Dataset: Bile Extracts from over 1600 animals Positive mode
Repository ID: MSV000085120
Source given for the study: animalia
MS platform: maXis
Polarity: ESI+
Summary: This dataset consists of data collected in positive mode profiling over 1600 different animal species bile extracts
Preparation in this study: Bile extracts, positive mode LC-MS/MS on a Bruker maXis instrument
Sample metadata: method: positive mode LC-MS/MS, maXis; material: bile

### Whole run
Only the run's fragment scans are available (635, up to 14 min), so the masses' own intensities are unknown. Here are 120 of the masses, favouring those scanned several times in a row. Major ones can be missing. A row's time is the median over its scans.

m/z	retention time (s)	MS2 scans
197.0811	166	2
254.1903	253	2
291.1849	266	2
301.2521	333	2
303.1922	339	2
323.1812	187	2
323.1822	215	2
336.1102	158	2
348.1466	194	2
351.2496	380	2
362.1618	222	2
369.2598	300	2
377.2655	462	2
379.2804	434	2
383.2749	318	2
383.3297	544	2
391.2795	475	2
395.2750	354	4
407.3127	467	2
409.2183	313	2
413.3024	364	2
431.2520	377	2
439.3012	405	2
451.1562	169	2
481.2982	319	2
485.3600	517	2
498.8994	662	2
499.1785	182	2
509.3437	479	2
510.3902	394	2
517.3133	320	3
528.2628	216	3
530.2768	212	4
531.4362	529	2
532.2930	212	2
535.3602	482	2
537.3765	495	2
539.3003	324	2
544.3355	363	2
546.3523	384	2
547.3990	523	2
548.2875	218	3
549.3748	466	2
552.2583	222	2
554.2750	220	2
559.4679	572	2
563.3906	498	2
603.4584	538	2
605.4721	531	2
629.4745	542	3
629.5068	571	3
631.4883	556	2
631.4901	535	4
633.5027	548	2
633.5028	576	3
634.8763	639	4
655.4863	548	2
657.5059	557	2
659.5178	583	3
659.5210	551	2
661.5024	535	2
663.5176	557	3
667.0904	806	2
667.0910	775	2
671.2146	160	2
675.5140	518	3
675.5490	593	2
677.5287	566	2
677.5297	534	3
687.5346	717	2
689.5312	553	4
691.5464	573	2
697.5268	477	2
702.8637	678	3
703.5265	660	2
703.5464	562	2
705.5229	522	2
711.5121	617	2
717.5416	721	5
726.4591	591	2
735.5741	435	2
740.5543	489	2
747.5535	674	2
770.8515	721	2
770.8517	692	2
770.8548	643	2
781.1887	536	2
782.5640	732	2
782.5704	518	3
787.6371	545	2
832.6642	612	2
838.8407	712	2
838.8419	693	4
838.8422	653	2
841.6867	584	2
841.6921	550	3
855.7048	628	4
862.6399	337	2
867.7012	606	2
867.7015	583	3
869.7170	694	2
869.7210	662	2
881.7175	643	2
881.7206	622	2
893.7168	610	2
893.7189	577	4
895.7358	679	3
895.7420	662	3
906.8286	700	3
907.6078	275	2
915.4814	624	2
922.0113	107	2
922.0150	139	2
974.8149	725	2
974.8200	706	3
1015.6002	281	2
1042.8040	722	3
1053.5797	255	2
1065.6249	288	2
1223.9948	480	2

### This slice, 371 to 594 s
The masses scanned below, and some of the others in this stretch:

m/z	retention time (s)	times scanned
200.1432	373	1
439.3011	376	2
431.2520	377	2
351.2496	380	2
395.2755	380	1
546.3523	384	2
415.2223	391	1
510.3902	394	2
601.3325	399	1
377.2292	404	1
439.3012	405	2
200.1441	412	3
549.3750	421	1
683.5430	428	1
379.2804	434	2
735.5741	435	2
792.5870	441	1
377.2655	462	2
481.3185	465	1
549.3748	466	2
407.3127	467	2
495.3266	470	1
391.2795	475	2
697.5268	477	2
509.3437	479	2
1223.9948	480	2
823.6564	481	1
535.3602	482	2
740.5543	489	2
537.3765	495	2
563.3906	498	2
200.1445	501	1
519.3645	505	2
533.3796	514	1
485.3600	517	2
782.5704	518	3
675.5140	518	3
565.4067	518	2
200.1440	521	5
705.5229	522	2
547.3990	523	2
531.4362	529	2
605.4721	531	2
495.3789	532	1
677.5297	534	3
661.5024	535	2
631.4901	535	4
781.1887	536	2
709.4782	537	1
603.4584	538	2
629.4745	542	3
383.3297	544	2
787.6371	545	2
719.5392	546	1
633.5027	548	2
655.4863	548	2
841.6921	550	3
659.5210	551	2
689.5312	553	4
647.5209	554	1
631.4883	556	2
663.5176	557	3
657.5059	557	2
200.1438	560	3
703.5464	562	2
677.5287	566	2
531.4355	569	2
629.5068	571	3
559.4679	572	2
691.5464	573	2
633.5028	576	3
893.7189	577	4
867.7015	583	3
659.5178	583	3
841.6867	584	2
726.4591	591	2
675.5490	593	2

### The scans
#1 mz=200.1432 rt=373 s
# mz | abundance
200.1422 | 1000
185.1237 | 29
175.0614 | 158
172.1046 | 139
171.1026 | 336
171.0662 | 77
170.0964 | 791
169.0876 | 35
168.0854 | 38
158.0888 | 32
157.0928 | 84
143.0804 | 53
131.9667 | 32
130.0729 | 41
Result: Ion C14H18N+, likely [M+H]+ of C14H17N; structure open. This scan alone may not settle the call.
Peak formulas, by exact mass: 170.0964 = C12H12N+ (loss of C2H6) | 200.1422 = C14H18N+ (precursor)

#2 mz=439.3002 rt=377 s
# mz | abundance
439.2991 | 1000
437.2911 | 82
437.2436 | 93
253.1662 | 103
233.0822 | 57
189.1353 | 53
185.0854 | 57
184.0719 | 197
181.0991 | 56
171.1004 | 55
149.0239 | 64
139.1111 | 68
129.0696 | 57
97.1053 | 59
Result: By mass alone: 129.0696 C10H9+. No confident formula. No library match.

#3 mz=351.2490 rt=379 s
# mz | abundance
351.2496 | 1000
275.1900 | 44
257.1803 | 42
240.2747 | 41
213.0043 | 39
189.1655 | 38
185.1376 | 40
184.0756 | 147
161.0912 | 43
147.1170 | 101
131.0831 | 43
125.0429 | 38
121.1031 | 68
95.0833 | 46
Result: By mass alone: 161.0912 C6H13N2O3+, 147.1170 C11H15+. No confident formula. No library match.

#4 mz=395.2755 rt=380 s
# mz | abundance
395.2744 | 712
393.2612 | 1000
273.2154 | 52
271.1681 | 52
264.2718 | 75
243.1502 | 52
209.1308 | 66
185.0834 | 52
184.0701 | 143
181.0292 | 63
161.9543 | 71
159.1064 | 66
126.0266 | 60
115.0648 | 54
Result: Formula candidates: C18H39N2O7+, score 0.16. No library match.

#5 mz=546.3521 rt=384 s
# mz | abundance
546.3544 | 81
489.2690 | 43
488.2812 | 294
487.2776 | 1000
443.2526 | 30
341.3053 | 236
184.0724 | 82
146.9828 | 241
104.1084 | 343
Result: C26H54NO7P, seen as [M+Na]+: LPC 18:0. Belongs to lysophosphatidylcholine.
Peak formulas, by exact mass: 341.3053 = C21H41O3+ | 443.2526 = C21H41NaO6P+ | 487.2776 = C23H45NaO7P+ (loss of C3H9N) | 546.3544 = C26H54NNaO7P+ (precursor)

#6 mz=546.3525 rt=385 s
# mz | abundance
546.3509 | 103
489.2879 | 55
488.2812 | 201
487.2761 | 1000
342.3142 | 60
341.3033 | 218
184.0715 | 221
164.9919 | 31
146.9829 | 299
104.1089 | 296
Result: Level 3: C26H54NO7P | [M+Na]+ | LPC 18:0 or isomer. Branching and the place of the chain on the backbone are not determined. Compound class: lysophosphatidylcholine.
Peak formulas, by exact mass: 146.9829 = C4H4O4P+ | 341.3033 = C21H41O3+ | 487.2761 = C23H45NaO7P+ (loss of C3H9N) | 546.3509 = C26H54NNaO7P+ (precursor)

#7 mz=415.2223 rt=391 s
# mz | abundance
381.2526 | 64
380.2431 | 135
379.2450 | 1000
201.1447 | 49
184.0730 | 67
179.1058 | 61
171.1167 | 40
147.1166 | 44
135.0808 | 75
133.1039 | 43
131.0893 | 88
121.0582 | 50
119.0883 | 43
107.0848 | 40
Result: Best ion formula, uncertain: C19H37NaO6P+. This ion alone may not settle the call. Much of the strong signal is not assigned to this ion.

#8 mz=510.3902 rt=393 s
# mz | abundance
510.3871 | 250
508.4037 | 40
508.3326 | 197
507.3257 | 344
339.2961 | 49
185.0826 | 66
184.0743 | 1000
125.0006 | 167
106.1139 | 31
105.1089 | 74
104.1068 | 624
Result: The ion is C26H57NO6P+.

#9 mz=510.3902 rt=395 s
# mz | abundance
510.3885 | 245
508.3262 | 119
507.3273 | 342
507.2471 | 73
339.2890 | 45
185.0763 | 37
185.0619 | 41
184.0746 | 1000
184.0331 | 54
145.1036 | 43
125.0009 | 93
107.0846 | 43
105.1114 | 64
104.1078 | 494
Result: The ion is C26H57NO6P+.

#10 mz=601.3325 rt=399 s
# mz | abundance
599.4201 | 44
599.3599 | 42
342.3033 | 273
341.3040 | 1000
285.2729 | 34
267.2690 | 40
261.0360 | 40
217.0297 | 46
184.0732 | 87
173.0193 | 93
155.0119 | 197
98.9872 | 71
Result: Likely the lipid LPI 18:0 (C27H53O12P, [M+H]+).
Peak formulas, by exact mass: 173.0193 = C3H10O6P+ | 341.3040 = C21H41O3+

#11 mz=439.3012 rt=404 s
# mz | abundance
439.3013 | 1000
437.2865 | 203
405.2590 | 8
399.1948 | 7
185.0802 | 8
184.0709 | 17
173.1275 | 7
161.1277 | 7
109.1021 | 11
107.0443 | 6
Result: By mass alone: 109.1021 C8H13+. No confident formula. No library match.

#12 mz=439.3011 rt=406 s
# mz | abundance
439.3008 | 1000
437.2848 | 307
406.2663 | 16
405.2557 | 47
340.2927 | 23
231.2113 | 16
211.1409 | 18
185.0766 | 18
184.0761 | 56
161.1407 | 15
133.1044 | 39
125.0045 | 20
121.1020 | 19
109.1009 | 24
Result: By mass alone: 121.1020 C9H13+, 109.1009 C8H13+. No confident formula. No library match.

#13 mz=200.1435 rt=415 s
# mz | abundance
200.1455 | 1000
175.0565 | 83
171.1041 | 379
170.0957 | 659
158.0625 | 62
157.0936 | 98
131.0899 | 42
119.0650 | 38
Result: Formula candidates: C14H18N+, score 0.86. If right, neutral C14H17N, [M+H]+. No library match.

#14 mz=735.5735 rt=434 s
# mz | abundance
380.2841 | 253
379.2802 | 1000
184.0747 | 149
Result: The ion is C42H80NaO8+. Likely class: Glycerolipids.
Peak formulas, by exact mass: 379.2802 = C21H40NaO4+

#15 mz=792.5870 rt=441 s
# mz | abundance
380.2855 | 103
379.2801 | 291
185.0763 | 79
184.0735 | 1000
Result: Level 3: PC O-38:6 | C46H82NO7P | [M+H]+. Only the total of carbons and double bonds is known.
Peak formulas, by exact mass: 184.0735 = C5H15NO4P+

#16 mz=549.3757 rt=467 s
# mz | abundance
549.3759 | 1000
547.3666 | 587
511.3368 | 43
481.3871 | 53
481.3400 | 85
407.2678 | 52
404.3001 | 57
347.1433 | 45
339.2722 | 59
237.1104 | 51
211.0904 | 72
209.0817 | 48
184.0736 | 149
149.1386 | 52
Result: By mass alone: 149.1386 C5H17N4O+. No confident formula. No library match.

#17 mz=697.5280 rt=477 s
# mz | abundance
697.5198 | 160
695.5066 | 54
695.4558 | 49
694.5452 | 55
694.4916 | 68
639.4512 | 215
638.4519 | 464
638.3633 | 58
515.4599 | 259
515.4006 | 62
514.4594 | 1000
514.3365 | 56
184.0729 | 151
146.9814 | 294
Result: Ion C37H75N2NaO6P+, likely [M+Na]+ of C37H75N2O6P; structure open.
Peak formulas, by exact mass: 146.9814 = C2H5NaO4P+ | 638.4519 = C34H66NNaO6P+ (loss of C3H9N) | 639.4512 = C33H65N2NaO6P+ (loss of C4H10) | 697.5198 = C37H75N2NaO6P+ (precursor)

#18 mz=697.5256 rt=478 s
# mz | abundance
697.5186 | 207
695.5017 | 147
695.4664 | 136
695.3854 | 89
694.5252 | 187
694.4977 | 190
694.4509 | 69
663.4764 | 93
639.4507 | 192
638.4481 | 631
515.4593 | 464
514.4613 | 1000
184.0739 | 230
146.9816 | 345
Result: Ion C37H75N2NaO6P+, likely [M+Na]+ of C37H75N2O6P; structure open.
Peak formulas, by exact mass: 146.9816 = C2H5NaO4P+ | 638.4481 = C34H66NNaO6P+ (loss of C3H9N) | 697.5186 = C37H75N2NaO6P+ (precursor)

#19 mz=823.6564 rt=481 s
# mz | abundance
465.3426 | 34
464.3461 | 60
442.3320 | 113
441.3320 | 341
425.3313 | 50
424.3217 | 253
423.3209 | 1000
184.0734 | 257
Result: The ion is C54H88NaO4+. Likely class: Steroids and steroid derivatives.
Peak formulas, by exact mass: 423.3209 = C27H44NaO2+ | 441.3320 = C27H46NaO3+

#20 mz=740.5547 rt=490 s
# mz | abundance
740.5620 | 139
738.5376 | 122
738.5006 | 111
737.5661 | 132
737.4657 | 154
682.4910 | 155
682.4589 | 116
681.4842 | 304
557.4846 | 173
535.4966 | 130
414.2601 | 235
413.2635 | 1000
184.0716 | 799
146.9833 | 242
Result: A weak lead: PC O-34:4, C42H78NO7P, [M+H]+. This scan alone may not settle the call.
Peak formulas, by exact mass: 146.9833 = C4H4O4P+ | 184.0716 = C5H15NO4P+ | 413.2635 = C19H42O7P+ | 414.2601 = C18H41NO7P+ | 681.4842 = C39H70O7P+ (loss of C3H9N) | 740.5620 = C42H79NO7P+ (precursor)

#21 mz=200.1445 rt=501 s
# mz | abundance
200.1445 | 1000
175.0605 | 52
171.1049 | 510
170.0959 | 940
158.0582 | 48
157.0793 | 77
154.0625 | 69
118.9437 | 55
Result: By mass alone: 170.0959 C12H12N+. Formula candidates: C14H18N+, score 0.70. If right, neutral C14H17N, [M+H]+. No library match.

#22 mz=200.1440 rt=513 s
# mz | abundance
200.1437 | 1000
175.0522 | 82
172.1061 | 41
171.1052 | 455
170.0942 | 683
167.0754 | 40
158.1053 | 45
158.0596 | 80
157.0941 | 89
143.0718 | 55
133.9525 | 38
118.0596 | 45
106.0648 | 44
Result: Best ion formula, uncertain: C14H18N+. The call may need more than this one scan.

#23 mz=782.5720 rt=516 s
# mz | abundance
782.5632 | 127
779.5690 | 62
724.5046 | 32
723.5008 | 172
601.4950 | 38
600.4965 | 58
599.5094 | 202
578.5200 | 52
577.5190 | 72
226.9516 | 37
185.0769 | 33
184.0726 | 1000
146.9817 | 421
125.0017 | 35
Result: The ion is C42H82NNaO8P+. Likely class: Glycerophospholipids.
Peak formulas, by exact mass: 146.9817 = C2H5NaO4P+ | 599.5094 = C34H73NaO4P+ | 600.4965 = C36H67NNaO4+ | 782.5632 = C42H82NNaO8P+ (precursor)

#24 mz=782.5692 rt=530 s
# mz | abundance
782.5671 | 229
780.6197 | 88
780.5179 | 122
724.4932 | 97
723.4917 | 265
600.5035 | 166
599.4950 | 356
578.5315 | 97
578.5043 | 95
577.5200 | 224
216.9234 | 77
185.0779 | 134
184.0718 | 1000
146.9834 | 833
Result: The ion is C42H82NNaO8P+. Likely class: Glycerophospholipids.
Peak formulas, by exact mass: 146.9834 = C4H4O4P+ | 578.5315 = C40H68NO+ | 723.4917 = C39H73NaO8P+ (loss of C3H9N) | 782.5671 = C42H82NNaO8P+ (precursor)

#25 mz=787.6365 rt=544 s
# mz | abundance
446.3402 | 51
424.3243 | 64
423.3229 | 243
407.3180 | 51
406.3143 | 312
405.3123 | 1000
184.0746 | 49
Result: The ion is C54H84NaO2+. Likely class: Steroids and steroid derivatives.

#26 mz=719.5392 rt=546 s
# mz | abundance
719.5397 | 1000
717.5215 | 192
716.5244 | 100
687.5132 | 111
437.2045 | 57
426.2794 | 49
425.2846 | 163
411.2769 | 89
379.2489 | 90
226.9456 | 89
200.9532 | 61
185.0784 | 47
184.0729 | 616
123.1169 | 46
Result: Mass differences fit CH4O to 687.5132. By mass alone: 123.1169 C9H15+. No confident formula. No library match.

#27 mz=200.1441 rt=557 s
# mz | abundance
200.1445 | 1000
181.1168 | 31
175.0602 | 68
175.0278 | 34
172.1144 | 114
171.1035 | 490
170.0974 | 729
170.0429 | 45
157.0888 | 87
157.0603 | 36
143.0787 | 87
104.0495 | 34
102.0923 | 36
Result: Ion C14H18N+, likely [M+H]+ of C14H17N; structure open. Likely class: Quinolines and derivatives.
Peak formulas, by exact mass: 104.0495 = C7H6N+ (loss of C7H12) | 170.0974 = C12H12N+ (loss of C2H6) | 200.1445 = C14H18N+ (precursor)

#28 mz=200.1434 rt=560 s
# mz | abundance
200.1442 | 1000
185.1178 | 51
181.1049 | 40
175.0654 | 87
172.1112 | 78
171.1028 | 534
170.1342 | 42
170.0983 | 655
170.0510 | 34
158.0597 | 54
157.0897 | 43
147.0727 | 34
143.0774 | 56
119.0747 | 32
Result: Best ion formula, uncertain: C14H18N+. This scan alone may not settle the call.

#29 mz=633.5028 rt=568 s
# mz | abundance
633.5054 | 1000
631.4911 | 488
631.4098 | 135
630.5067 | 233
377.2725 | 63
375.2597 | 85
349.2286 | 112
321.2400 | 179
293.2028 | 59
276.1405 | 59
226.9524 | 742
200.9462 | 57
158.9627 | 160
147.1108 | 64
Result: Best ion formula, uncertain: C34H69N2O8+. This scan alone may not settle the call.

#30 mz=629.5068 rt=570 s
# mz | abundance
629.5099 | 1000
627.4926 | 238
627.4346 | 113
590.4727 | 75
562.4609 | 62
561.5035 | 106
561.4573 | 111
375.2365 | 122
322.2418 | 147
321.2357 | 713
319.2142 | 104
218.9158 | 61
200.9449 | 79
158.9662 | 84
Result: Best ion formula, uncertain: C38H70NaO5+. This scan alone may not settle the call.

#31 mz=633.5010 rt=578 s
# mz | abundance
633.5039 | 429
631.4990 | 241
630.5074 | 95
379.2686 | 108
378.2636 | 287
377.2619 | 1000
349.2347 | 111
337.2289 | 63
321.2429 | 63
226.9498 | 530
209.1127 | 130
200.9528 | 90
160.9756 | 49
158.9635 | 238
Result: Best ion formula, uncertain: C34H69N2O8+. This scan alone may not settle the call.

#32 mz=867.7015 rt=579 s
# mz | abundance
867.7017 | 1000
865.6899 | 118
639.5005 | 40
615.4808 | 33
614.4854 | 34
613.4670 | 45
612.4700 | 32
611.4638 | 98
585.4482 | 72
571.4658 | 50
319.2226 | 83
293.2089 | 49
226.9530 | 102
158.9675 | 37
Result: No confident formula. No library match.

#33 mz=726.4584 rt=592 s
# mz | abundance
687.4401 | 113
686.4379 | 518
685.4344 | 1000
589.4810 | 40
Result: Formula candidates: C42H64NO9+, score 0.09. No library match.

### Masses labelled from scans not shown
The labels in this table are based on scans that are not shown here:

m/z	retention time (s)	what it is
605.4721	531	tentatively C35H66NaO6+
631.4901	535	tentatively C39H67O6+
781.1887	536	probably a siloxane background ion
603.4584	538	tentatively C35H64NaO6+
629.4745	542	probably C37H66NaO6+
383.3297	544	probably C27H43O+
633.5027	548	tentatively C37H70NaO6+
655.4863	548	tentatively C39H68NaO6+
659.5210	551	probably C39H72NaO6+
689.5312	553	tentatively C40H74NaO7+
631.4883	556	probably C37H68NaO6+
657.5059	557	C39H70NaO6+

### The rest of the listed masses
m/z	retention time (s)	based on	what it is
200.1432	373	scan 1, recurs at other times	probably C14H17N [M+H]+ (perhaps background, or a peak's tail)
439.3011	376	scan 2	unknown
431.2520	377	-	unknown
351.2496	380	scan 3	unknown
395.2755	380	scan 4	unknown
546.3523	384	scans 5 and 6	putatively LPC 18:0, C26H54NO7P [M+Na]+
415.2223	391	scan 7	tentatively C19H37NaO6P+ (the spectrum may be mixed)
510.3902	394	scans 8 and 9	probably C26H57NO6P+
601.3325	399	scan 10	likely LPI 18:0, C27H53O12P [M+H]+
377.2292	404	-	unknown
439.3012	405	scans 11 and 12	unknown
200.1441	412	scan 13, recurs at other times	unknown (perhaps background, or a peak's tail)
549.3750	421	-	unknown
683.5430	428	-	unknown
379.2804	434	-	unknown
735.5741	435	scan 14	C42H80NaO8+
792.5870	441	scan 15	PC O-38:6, C46H82NO7P [M+H]+
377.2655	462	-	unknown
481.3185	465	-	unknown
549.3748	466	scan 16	unknown
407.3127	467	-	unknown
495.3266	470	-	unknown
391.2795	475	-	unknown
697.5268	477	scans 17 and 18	probably C37H75N2O6P [M+Na]+
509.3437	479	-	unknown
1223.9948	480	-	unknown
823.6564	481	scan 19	C54H88NaO4+
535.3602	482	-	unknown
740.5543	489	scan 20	tentatively PC O-34:4, C42H78NO7P [M+H]+
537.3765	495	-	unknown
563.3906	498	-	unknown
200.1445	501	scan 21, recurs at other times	unknown (perhaps background, or a peak's tail)
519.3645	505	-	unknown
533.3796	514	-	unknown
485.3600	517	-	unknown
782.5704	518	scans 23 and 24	C42H82NNaO8P+
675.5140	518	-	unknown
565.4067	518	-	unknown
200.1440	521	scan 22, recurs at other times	tentatively C14H18N+ (perhaps background, or a peak's tail)
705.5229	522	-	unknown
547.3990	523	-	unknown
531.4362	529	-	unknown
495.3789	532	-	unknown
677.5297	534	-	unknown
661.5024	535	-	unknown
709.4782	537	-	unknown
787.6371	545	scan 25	C54H84NaO2+
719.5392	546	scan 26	unknown
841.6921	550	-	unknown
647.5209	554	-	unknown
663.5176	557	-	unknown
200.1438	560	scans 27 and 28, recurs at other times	probably C14H17N [M+H]+ (perhaps background, or a peak's tail)
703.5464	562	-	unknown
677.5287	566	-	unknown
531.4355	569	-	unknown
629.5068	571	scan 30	tentatively C38H70NaO5+
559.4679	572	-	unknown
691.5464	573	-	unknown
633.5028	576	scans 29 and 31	tentatively C34H69N2O8+
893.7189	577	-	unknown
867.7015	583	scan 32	unknown
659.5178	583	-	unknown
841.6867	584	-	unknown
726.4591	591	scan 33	unknown
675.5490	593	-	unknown